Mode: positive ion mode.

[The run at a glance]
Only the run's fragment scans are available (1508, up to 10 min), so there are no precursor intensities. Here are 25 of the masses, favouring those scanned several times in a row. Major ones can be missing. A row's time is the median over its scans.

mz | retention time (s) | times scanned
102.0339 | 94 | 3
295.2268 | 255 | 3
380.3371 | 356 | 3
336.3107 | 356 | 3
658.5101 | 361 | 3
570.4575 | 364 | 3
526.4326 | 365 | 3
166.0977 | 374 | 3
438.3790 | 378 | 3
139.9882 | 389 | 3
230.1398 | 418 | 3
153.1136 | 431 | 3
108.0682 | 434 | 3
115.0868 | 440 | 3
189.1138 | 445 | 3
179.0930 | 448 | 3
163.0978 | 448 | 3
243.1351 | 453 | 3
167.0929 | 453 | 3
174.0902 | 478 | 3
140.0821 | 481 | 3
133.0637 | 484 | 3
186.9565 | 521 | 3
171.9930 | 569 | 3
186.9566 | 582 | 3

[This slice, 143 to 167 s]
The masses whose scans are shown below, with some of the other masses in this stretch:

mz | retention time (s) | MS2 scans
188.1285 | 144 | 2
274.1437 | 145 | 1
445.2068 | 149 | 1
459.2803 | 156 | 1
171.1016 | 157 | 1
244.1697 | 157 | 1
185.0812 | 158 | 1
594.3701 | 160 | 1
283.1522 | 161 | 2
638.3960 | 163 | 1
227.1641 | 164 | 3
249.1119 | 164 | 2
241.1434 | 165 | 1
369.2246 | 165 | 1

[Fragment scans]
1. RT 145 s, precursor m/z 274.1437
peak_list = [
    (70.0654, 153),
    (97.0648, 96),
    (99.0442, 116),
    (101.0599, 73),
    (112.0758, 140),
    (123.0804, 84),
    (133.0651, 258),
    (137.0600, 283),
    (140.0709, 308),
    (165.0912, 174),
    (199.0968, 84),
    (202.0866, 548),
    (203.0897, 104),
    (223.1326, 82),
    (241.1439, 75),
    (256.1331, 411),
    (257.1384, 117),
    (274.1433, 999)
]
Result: Composition C16H20NO3+; not identified further.
Peak formulas, by exact mass: 70.0654 C4H8N+; 97.0648 C6H9O+; 99.0442 C5H7O2+; 101.0599 C5H9O2+; 112.0758 C6H10NO+; 123.0804 C8H11O+; 133.0651 C9H9O+; 137.0600 C8H9O2+; 140.0709 C7H10NO2+; 165.0912 C10H13O2+; 202.0866 C12H12NO2+ (loss of C4H8O); 256.1331 C16H18NO2+ (loss of H2O); 274.1433 C16H20NO3+ precursor
Candidates, with the chance of each: Edulinine, COc1c(CC(O)C(C)(C)O)c(=O)n(C)c2ccccc12 as [M+H-H2O]+: 7%; Orijanone, COc1c(CC(=O)C(C)C)c(=O)n(C)c2ccccc12 as [M+H]+: 5%; COc1c2c(nc3c(C)cccc13)OC(C(C)(C)O)C2 as [M+H]+ (in silico): 3%; something else: 85%

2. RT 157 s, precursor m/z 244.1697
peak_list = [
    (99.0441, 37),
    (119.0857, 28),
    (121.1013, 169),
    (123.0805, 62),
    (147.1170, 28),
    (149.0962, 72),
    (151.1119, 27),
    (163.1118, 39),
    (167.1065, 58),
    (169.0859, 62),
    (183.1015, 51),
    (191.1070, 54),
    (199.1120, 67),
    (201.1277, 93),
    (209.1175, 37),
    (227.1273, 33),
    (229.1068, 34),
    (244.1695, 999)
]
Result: Composition C16H22NO+; not identified further.
Peak formulas, by exact mass: 119.0857 C9H11+; 121.1013 C9H13+; 123.0805 C8H11O+; 147.1170 C11H15+ (loss of C5H7NO); 149.0962 C10H13O+ (loss of C6H9N); 151.1119 C10H15O+ (loss of C6H7N); 163.1118 C11H15O+ (loss of C5H7N); 199.1120 C14H15O+ (loss of C2H7N); 201.1277 C14H17O+ (loss of C2H5N); 244.1695 C16H22NO+ precursor
Candidates for C16H21NO [M+H]+, with the chance of each: 3-Hydroxymorphinan, Oc1ccc2c(c1)C13CCCCC1C(C2)NCC3: 22%; C=C(C)C1CC(C)C(C)C2=CC(=O)CCC21C#N: 9%; Oc1cccc2c1CC1NCCC23CCCCC13: 5%; something else: 64%

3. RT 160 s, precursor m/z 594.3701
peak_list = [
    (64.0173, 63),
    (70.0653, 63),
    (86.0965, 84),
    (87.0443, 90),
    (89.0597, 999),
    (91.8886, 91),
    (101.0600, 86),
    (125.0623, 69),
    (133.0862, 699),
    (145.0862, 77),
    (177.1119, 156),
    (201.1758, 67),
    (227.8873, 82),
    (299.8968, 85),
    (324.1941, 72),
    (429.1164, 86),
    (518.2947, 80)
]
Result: Likely formula C25H52O14 ([M+NH4]+, ion C25H56NO14+). Likely class: Glycerolipids.
Peak formulas, by exact mass: 87.0443 C4H7O2+; 89.0597 C4H9O2+; 101.0600 C5H9O2+; 133.0862 C6H13O3+; 145.0862 C7H13O3+; 177.1119 C8H17O4+
Candidates for C25H52O14 [M+NH4]+, with the chance of each: OCCOCCOCCOCCOCCOCCOCC(O)COCCOCCOCCOCCOCCO (in silico): 7%; OCCOCCOCCOCCOCCOCCOCCOCCOCCOCCOCCOCC(O)CO (in silico): 5%; COC(O)COCCOCCOCCOCCOCCOCCOCCOCCOCCOCCOCCO: 4%; OCCOCCOCCOCCOCCOCCOCCOCC(O)COCCOCCOCCOCCO (in silico): 3%; something else: 81%

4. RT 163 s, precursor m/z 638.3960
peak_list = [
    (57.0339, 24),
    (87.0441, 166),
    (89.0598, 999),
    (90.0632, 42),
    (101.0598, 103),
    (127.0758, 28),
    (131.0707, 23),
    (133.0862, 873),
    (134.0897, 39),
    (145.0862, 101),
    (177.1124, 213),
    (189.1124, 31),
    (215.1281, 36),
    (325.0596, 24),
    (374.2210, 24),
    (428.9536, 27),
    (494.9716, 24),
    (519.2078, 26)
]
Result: Likely formula C27H56O15 ([M+NH4]+, ion C27H60NO15+).
Peak formulas, by exact mass: 87.0441 C4H7O2+; 89.0598 C4H9O2+; 101.0598 C5H9O2+; 133.0862 C6H13O3+; 145.0862 C7H13O3+; 177.1124 C8H17O4+
Candidates for C27H56O15 [M+NH4]+, with the chance of each: OCCOCCOCCOCCOCCOCCOCCOCCOCCOCCOCCOCOCCOCCO: 11%; OCCOCCOCCOCCOCCOCCOCC(O)COCCOCCOCCOCCOCCOCCO (in silico): 10%; something else: 79%

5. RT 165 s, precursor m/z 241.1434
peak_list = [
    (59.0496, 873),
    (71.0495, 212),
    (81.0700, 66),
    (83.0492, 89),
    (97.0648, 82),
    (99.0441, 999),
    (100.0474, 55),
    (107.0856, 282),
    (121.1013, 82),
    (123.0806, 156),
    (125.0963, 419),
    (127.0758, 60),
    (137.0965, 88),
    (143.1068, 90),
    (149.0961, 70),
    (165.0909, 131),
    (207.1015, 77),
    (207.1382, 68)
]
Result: Likely formula C13H20O4 ([M+H]+, ion C13H21O4+).
Peak formulas, by exact mass: 59.0496 C3H7O+; 71.0495 C4H7O+; 81.0700 C6H9+; 83.0492 C5H7O+; 97.0648 C6H9O+; 99.0441 C5H7O2+; 107.0856 C8H11+; 121.1013 C9H13+; 123.0806 C8H11O+; 125.0963 C8H13O+; 127.0758 C7H11O2+; 137.0965 C9H13O+; 143.1068 C8H15O2+ (loss of C5H6O2); 149.0961 C10H13O+ (loss of C3H8O3); 165.0909 C10H13O2+ (loss of C3H8O2); 207.1015 C12H15O3+
Candidates for C13H20O4 [M+H]+, with the chance of each: 6,6-dimethylundecane-2,5,7,10-tetrone, CC(=O)CCC(=O)C(C)(C)C(=O)CCC(C)=O (in silico): 13%; tridecane-2,5,9,12-tetrone, CC(=O)CCC(=O)CCCC(=O)CCC(C)=O: 8%; CC12CCC3(OO1)C(C)(C)CCC(=O)C3(C)O2: 3%; something else: 76%

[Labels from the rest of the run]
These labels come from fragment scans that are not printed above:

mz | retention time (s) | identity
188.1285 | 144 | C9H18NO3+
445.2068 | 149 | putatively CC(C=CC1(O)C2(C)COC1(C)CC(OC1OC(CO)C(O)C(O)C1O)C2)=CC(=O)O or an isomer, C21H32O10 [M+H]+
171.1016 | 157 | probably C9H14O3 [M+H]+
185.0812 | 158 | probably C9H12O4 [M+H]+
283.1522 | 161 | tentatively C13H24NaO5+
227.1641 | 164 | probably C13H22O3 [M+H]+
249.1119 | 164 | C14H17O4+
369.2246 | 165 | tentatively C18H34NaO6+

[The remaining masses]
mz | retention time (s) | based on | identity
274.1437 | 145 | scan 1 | C16H20NO3+
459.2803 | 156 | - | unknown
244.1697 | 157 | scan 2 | C16H22NO+
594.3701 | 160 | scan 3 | probably C25H52O14 [M+NH4]+
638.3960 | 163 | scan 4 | probably C27H56O15 [M+NH4]+
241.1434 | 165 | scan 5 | probably C13H20O4 [M+H]+